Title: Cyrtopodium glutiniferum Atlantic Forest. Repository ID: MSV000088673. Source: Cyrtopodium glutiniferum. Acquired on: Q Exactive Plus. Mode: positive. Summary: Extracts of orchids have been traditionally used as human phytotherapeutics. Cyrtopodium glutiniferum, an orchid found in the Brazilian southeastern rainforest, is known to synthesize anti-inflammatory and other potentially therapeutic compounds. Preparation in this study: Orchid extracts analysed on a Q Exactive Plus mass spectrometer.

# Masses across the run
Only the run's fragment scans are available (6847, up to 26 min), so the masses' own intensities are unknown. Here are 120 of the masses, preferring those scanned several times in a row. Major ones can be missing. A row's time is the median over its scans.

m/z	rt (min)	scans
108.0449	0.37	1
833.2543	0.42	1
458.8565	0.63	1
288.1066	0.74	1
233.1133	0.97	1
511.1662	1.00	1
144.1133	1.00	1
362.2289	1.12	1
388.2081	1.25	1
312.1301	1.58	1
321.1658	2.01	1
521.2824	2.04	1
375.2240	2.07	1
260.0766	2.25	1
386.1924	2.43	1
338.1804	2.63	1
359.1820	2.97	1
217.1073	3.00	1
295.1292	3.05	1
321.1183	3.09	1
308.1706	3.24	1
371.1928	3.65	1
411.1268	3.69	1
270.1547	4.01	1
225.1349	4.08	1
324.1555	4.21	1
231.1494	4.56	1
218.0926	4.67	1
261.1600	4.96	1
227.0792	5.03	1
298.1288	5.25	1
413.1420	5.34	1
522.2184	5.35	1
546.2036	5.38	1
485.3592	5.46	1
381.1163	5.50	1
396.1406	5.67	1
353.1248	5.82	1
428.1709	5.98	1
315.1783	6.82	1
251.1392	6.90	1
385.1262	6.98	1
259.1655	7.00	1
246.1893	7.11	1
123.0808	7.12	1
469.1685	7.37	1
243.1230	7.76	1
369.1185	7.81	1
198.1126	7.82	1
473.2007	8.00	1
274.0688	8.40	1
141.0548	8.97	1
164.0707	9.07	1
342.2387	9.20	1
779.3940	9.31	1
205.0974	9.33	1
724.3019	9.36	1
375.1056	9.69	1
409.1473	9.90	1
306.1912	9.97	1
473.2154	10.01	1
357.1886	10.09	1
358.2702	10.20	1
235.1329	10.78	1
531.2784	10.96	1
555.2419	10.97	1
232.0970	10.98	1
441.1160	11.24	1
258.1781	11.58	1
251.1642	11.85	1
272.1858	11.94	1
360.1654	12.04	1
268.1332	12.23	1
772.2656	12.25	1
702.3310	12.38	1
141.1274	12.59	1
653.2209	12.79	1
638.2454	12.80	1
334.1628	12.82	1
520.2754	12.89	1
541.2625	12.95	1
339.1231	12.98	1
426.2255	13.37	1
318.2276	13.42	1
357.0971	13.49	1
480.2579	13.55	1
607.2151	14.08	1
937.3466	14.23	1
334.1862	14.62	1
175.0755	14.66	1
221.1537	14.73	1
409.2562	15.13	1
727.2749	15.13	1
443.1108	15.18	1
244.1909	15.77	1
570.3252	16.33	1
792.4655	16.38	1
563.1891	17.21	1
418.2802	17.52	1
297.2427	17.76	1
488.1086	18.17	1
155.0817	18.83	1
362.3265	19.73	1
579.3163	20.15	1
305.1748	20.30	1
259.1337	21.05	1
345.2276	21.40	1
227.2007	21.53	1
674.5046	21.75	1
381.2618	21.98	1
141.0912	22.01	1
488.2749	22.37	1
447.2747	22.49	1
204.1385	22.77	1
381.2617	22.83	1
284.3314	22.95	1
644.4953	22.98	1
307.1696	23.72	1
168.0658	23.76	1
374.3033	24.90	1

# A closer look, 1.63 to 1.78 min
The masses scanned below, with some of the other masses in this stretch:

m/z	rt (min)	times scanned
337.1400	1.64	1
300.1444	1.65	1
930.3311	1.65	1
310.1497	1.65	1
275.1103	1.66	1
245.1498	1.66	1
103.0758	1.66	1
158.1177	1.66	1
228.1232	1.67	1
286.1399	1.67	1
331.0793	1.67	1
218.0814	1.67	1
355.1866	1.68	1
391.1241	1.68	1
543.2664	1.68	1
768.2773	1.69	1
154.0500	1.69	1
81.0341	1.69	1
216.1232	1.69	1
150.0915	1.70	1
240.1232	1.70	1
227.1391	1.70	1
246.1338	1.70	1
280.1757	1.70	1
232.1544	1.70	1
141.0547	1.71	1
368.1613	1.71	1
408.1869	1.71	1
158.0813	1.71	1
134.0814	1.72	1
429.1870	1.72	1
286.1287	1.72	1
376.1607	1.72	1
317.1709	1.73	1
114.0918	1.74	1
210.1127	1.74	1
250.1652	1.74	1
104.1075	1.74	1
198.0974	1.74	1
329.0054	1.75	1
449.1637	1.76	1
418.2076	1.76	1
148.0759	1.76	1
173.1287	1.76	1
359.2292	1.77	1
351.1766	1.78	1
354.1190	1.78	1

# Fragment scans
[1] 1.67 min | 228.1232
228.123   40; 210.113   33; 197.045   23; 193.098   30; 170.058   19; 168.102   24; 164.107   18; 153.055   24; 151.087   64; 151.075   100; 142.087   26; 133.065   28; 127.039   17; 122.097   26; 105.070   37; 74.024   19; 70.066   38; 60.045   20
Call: Likely formula C11H17NO4 ([M+H]+, ion C11H18NO4+). (p = 0.89).
Assigned peaks: 60.045 C2H6NO+ | 70.066 C4H8N+ | 74.024 C2H4NO2+ | 105.070 C8H9+ | 122.097 C8H12N+ | 127.039 C6H7O3+ | 133.065 C9H9O+ | 142.087 C7H12NO2+ loss of C4H6O2 | 151.075 C9H11O2+ loss of C2H7NO2 | 153.055 C8H9O3+ loss of C3H9NO | 164.107 C10H14NO+ loss of CH2O2 + H2O | 168.102 C9H14NO2+ loss of C2H4O2 | 170.058 C8H10O4+• | 210.113 C11H16NO3+ loss of H2O | 228.123 C11H18NO4+ (precursor)

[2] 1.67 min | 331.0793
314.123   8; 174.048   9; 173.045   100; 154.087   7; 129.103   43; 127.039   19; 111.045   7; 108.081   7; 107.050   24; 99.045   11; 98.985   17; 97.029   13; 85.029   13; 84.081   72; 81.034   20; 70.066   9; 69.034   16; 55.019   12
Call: Low-mass fragments fit 154.087 C8H12NO2+, 129.103 C6H13N2O+, 127.039 C6H7O3+, 111.045 C6H7O2+, 108.081 C7H10N+, 107.050 C7H7O+, 99.045 C5H7O2+, 97.029 C5H5O2+, 85.029 C4H5O2+, 84.081 C5H10N+, 81.034 C5H5O+, 70.066 C4H8N+, 69.034 C4H5O+.

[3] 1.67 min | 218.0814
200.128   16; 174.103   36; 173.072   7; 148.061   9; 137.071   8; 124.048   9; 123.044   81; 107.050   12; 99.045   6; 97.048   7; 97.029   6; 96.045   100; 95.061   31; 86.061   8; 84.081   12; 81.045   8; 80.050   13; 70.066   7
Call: Ion formula probably C12H12NO3+. The call may need more than this one scan. (p = 0.82).
Assigned peaks: 70.066 C4H8N+ | 80.050 C5H6N+ | 86.061 C4H8NO+ | 96.045 C5H6NO+ | 97.029 C5H5O2+ | 99.045 C5H7O2+ | 107.050 C7H7O+ | 123.044 C7H7O2+ loss of C5H5NO

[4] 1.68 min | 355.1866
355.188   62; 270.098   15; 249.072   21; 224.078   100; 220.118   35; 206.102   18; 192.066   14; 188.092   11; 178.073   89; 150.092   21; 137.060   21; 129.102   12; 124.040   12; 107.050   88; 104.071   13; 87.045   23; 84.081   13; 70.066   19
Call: Low-mass fragments fit 150.092 C9H12NO+, 129.102 C6H13N2O+, 124.040 C6H6NO2+, 107.050 C7H7O+, 104.071 C4H10NO2+, 87.045 C4H7O2+, 84.081 C5H10N+, 70.066 C4H8N+.

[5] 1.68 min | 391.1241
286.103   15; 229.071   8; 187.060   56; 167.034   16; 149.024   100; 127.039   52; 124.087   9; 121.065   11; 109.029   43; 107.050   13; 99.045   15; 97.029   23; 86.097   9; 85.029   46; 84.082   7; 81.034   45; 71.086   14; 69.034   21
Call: Likely formula C16H22O11 ([M+H]+, ion C16H23O11+). (p = 0.74).
Assigned peaks: 69.034 C4H5O+ | 71.086 C5H11+ | 81.034 C5H5O+ | 85.029 C4H5O2+ | 97.029 C5H5O2+ | 99.045 C5H7O2+ | 107.050 C7H7O+ | 109.029 C6H5O2+ | 121.065 C8H9O+ | 127.039 C6H7O3+ | 149.024 C8H5O3+ | 167.034 C8H7O4+ | 187.060 C8H11O5+ | 229.071 C10H13O6+

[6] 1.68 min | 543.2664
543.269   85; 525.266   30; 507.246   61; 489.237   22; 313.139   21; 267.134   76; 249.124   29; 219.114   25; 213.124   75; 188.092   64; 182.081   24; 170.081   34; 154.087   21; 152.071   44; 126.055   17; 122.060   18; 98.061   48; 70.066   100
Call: Neutral losses: 2 H2O to 507.246. Low-mass fragments fit 170.081 C8H12NO3+, 154.087 C8H12NO2+, 152.071 C8H10NO2+, 126.055 C6H8NO2+, 122.060 C7H8NO+, 98.061 C5H8NO+, 70.066 C4H8N+.

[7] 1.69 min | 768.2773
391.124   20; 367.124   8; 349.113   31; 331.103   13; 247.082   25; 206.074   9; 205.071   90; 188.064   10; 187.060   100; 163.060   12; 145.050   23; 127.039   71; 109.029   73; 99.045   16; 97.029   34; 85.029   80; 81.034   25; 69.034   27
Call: [M+NH4]+ of C28H46O23; a weak lead is CC(=O)OCC1OC(O)C(O)C(OC2OC(CO)C(O)C(OC3OC(CO)C(O)C(OC(C)=O)C3OC3OC(CO)C(O)C(O)C3O)C2O)C1O or something close to it. (p = 0.51). Class: Organooxygen compounds.
Assigned peaks: 69.034 C4H5O+ | 81.034 C5H5O+ | 85.029 C4H5O2+ | 97.029 C5H5O2+ | 99.045 C5H7O2+ | 109.029 C6H5O2+ | 127.039 C6H7O3+ | 145.050 C6H9O4+ | 163.060 C6H11O5+ | 187.060 C8H11O5+ | 205.071 C8H13O6+ | 247.082 C10H15O7+ | 349.113 C14H21O10+ | 391.124 C16H23O11+

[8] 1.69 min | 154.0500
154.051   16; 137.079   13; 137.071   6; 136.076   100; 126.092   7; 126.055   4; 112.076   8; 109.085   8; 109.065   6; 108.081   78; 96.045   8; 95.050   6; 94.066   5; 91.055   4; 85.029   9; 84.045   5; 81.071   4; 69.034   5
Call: Ion formula probably C7H8NO3+.

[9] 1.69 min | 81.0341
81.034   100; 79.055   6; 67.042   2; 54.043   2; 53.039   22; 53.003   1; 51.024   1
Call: Ion formula probably C5H5O+. (p = 0.75).
Assigned peaks: 51.024 C4H3+ loss of CH2O | 53.003 C3HO+ loss of C2H4 | 53.039 C4H5+ loss of CO | 81.034 C5H5O+ (precursor)

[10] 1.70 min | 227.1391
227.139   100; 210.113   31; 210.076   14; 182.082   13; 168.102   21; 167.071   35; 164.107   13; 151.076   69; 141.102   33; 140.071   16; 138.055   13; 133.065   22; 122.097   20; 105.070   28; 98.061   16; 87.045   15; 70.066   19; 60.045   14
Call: Likely formula C11H15NO3 ([M+NH4]+, ion C11H19N2O3+). (p = 0.83).
Assigned peaks: 60.045 C2H6NO+ | 70.066 C4H8N+ | 87.045 C4H7O2+ | 98.061 C5H8NO+ | 105.070 C8H9+ | 122.097 C8H12N+ | 133.065 C9H9O+ | 138.055 C7H8NO2+ loss of C4H11NO | 140.071 C7H10NO2+ loss of C4H9NO | 141.102 C7H13N2O+ loss of C4H6O2 | 151.076 C9H11O2+ loss of C2H8N2O | 164.107 C10H14NO+ loss of CH5NO2 | 167.071 C9H11O3+ loss of C2H8N2 | 168.102 C9H14NO2+ loss of C2H5NO | 182.082 C9H12NO3+ loss of C2H7N | 210.113 C11H16NO3+ loss of NH3 | 227.139 C11H19N2O3+ (precursor)
Possible structures for C11H15NO3 [M+NH4]+ (probability): 0.32 2-acetamido-3-cyclohexa-1,4-dien-1-ylpropanoic acid, CC(=O)NC(CC1=CCC=CC1)C(=O)O | 0.68 not listed

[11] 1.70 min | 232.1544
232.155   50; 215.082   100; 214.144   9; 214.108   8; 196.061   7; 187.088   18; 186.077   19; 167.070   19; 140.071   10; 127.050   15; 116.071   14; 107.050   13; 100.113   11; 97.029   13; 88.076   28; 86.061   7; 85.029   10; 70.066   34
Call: Ion formula probably C11H22NO4+. Much of the strong signal is not assigned to this ion.

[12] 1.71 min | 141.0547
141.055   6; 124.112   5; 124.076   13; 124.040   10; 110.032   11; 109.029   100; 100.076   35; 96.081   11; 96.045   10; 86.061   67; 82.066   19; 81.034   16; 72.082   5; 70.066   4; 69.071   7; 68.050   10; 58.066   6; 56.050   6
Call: Likely formula C7H8O3 ([M+H]+, ion C7H9O3+). Much of the strong signal is not assigned to this ion.

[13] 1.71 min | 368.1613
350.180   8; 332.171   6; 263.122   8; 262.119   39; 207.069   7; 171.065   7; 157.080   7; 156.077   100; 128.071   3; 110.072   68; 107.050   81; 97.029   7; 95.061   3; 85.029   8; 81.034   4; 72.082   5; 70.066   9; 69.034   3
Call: Ranked ion formulas (unconfirmed): C20H22N3O4+ 0.14. Low-mass fragments fit 156.077 C6H10N3O2+, 110.072 C5H8N3+, 107.050 C7H7O+, 97.029 C5H5O2+, 85.029 C4H5O2+, 70.066 C4H8N+.

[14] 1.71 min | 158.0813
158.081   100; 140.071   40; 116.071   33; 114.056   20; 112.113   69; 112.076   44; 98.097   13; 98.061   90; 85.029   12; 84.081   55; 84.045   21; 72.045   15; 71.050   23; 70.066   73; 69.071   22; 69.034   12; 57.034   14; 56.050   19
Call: The ion is C7H12NO3+. (p = 1.00).
Assigned peaks: 56.050 C3H6N+ | 57.034 C3H5O+ | 69.034 C4H5O+ loss of C3H7NO2 | 69.071 C5H9+ loss of C2H3NO3 | 70.066 C4H8N+ loss of C3H4O3 | 71.050 C4H7O+ loss of C3H5NO2 | 72.045 C3H6NO+ loss of C4H6O2 | 84.045 C4H6NO+ loss of C3H6O2 | 84.081 C5H10N+ loss of C2H2O3 | 85.029 C4H5O2+ loss of C3H7NO | 98.061 C5H8NO+ loss of C2H4O2 | 112.076 C6H10NO+ loss of CH2O2 | 114.056 C5H8NO2+ loss of C2H4O | 116.071 C5H10NO2+ loss of C2H2O | 140.071 C7H10NO2+ loss of H2O | 158.081 C7H12NO3+ (precursor)

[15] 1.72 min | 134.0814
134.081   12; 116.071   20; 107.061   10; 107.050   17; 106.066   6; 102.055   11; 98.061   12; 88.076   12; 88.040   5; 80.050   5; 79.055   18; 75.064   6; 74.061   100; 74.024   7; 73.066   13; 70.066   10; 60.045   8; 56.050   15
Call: The ion is C5H12NO3+. (p = 1.00).
Assigned peaks: 56.050 C3H6N+ loss of C2H6O3 | 60.045 C2H6NO+ loss of C3H6O2 | 70.066 C4H8N+ loss of CH2O2 + H2O | 73.066 C4H9O+ loss of CH3NO2 | 74.024 C2H4NO2+ loss of C3H8O | 74.061 C3H8NO+ loss of C2H4O2 | 80.050 C5H6N+ loss of 3 H2O | 88.040 C3H6NO2+ loss of C2H6O | 88.076 C4H10NO+ loss of CH2O2 | 98.061 C5H8NO+ loss of 2 H2O | 102.055 C4H8NO2+ loss of CH4O | 116.071 C5H10NO2+ loss of H2O | 134.081 C5H12NO3+ (precursor)

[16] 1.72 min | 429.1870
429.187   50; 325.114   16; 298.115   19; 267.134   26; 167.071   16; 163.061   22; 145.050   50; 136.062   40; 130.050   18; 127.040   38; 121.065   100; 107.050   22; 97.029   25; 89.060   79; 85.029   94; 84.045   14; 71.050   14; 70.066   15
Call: Likely formula C19H28N2O9 ([M+H]+, ion C19H29N2O9+). A better scan would help confirm this. (p = 0.90).
Assigned peaks: 70.066 C4H8N+ | 71.050 C4H7O+ | 84.045 C4H6NO+ | 85.029 C4H5O2+ | 89.060 C4H9O2+ | 97.029 C5H5O2+ | 107.050 C7H7O+ | 121.065 C8H9O+ | 127.040 C6H7O3+ | 130.050 C5H8NO3+ | 145.050 C6H9O4+ | 163.061 C6H11O5+ | 167.071 C9H11O3+ | 298.115 C10H20NO9+ | 429.187 C19H29N2O9+ (precursor)

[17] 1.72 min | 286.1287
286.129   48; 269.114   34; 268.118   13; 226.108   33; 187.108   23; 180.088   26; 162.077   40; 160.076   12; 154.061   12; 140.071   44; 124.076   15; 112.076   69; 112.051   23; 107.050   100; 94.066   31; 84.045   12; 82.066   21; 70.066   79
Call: Likely formula C13H19NO6 ([M+H]+, ion C13H20NO6+). (p = 0.97).
Assigned peaks: 70.066 C4H8N+ | 82.066 C5H8N+ | 84.045 C4H6NO+ | 94.066 C6H8N+ | 107.050 C7H7O+ | 112.076 C6H10NO+ | 124.076 C7H10NO+ | 140.071 C7H10NO2+ | 160.076 C10H10NO+ | 162.077 C6H12NO4+ | 180.088 C6H14NO5+ | 226.108 C11H16NO4+ loss of C2H4O2 | 286.129 C13H20NO6+ (precursor)

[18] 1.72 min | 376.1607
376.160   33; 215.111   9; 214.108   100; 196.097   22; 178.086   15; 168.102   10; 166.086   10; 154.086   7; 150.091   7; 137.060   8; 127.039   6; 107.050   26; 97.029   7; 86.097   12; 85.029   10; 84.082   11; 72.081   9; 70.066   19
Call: Likely formula C16H25NO9 ([M+H]+, ion C16H26NO9+). (p = 0.86).
Assigned peaks: 70.066 C4H8N+ | 72.081 C4H10N+ | 84.082 C5H10N+ | 85.029 C4H5O2+ | 86.097 C5H12N+ | 97.029 C5H5O2+ | 107.050 C7H7O+ | 127.039 C6H7O3+ | 137.060 C8H9O2+ | 150.091 C9H12NO+ | 154.086 C8H12NO2+ | 166.086 C9H12NO2+ | 168.102 C9H14NO2+ | 178.086 C10H12NO2+ | 196.097 C10H14NO3+ | 214.108 C10H16NO4+ | 376.160 C16H26NO9+ (precursor)

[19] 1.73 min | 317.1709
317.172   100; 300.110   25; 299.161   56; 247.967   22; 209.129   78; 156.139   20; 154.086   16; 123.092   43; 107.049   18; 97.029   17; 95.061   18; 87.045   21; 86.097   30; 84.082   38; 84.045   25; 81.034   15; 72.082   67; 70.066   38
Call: Likely formula C14H24N2O6 ([M+H]+, ion C14H25N2O6+). (p = 0.78).
Assigned peaks: 70.066 C4H8N+ | 72.082 C4H10N+ | 81.034 C5H5O+ | 84.045 C4H6NO+ | 84.082 C5H10N+ | 86.097 C5H12N+ | 87.045 C4H7O2+ | 95.061 C5H7N2+ | 97.029 C5H5O2+ | 107.049 C7H7O+ | 123.092 C7H11N2+ | 154.086 C8H12NO2+ | 156.139 C9H18NO+ | 209.129 C11H17N2O2+ | 299.161 C14H23N2O5+ loss of H2O | 317.172 C14H25N2O6+ (precursor)

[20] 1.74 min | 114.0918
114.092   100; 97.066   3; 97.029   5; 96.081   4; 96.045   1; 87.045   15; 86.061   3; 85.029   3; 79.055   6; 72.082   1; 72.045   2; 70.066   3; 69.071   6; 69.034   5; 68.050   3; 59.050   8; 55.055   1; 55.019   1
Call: The ion is C6H12NO+. (p = 0.99). Class: Lactams.
Assigned peaks: 55.019 C3H3O+ loss of C3H9N | 55.055 C4H7+ loss of C2H5NO | 59.050 C3H7O+ loss of C3H5N | 68.050 C4H6N+ loss of C2H6O | 69.034 C4H5O+ loss of C2H7N | 69.071 C5H9+ loss of CH3NO | 70.066 C4H8N+ loss of C2H4O | 72.045 C3H6NO+ loss of C3H6 | 72.082 C4H10N+ loss of C2H2O | 79.055 C6H7+ loss of H2O + NH3 | 86.061 C4H8NO+ loss of C2H4 | 96.081 C6H10N+ loss of H2O | 97.066 C6H9O+ loss of NH3 | 114.092 C6H12NO+ (precursor)

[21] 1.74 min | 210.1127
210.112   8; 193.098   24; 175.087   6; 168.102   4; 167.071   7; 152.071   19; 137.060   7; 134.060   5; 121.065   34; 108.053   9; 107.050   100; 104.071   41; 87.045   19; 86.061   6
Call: Appears at about the same time as scan 1, and the two masses fit one molecule, C11H17NO4, as [M+H]+ there and [M+H-H2O]+ here. That would make the ion C11H16NO3+.
Assigned peaks: 86.061 C4H8NO+ | 87.045 C4H7O2+ | 104.071 C4H10NO2+ | 107.050 C7H7O+ | 121.065 C8H9O+ loss of C3H7NO2 | 134.060 C8H8NO+ loss of C3H8O2 | 137.060 C8H9O2+ loss of C3H7NO | 152.071 C8H10NO2+ loss of C3H6O | 167.071 C9H11O3+ loss of C2H5N | 168.102 C9H14NO2+ loss of C2H2O | 210.112 C11H16NO3+ (precursor)

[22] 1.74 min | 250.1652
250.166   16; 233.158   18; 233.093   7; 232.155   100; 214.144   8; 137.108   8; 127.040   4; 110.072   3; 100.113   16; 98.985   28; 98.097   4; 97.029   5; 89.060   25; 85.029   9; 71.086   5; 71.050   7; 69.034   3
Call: Likely formula C11H23NO5 ([M+H]+, ion C11H24NO5+). (p = 0.98). Class: Organooxygen compounds.
Assigned peaks: 71.050 C4H7O+ | 71.086 C5H11+ | 85.029 C4H5O2+ | 89.060 C4H9O2+ | 97.029 C5H5O2+ | 100.113 C6H14N+ | 214.144 C11H20NO3+ loss of 2 H2O | 232.155 C11H22NO4+ loss of H2O | 250.166 C11H24NO5+ (precursor)

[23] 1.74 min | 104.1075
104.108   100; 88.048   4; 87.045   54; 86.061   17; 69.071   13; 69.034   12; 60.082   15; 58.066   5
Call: The ion is C5H14NO+.

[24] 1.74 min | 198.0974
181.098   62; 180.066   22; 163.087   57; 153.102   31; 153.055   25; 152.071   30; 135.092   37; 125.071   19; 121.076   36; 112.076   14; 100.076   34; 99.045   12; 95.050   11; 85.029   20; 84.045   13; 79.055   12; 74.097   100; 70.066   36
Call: Ion formula probably C6H16NO6+.

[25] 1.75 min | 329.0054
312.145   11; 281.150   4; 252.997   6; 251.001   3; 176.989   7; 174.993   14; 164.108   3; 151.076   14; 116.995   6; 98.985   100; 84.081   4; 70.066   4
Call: Ion formula probably C9H19Cl3O4P+. What was isolated is the M+2 isotope of that ion.

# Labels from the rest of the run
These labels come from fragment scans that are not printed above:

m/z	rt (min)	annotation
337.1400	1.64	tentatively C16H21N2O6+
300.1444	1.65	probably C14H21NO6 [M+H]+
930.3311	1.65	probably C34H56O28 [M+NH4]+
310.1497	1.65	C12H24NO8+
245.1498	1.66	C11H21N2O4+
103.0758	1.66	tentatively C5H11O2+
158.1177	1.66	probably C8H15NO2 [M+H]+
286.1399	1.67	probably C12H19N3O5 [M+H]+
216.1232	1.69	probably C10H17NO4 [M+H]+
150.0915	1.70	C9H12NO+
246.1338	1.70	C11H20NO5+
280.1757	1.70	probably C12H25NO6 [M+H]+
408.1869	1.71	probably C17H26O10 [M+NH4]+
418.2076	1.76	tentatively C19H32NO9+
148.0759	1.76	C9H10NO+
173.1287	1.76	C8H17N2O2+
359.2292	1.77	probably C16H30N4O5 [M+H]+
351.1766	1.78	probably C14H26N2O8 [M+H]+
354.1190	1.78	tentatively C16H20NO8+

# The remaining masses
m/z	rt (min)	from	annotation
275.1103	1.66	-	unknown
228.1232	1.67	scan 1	probably C11H17NO4 [M+H]+
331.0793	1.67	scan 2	unknown
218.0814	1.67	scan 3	tentatively C12H12NO3+
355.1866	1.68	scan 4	unknown
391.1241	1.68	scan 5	probably C16H22O11 [M+H]+
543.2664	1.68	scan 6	unknown
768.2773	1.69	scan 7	tentatively CC(=O)OCC1OC(O)C(O)C(OC2OC(CO)C(O)C(OC3OC(CO)C(O)C(OC(C)=O)C3OC3OC(CO)C(O)C(O)C3O)C2O)C1O or an isomer, C28H46O23 [M+NH4]+
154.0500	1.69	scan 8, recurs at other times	tentatively C7H8NO3+ (perhaps background, or a peak's tail)
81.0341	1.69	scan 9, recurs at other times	tentatively C5H5O+ (perhaps background, or a peak's tail)
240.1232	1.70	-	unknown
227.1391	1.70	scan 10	probably C11H15NO3 [M+NH4]+
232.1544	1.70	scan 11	tentatively C11H22NO4+ (the spectrum may be mixed)
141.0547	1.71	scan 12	probably C7H8O3 [M+H]+ (the spectrum may be mixed)
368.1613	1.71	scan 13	unknown
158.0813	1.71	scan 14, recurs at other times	C7H12NO3+ (perhaps background, or a peak's tail)
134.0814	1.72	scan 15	C5H12NO3+
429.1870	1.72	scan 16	probably C19H28N2O9 [M+H]+
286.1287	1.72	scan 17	probably C13H19NO6 [M+H]+
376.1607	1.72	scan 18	probably C16H25NO9 [M+H]+
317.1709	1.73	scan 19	probably C14H24N2O6 [M+H]+
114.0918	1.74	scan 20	C6H12NO+
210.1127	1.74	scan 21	C11H16NO3+
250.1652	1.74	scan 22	probably C11H23NO5 [M+H]+
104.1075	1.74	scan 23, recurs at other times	probably C5H14NO+ (perhaps background, or a peak's tail)
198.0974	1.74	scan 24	tentatively C6H16NO6+
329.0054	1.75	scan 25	perhaps an isotope peak of C9H19Cl3O4P+
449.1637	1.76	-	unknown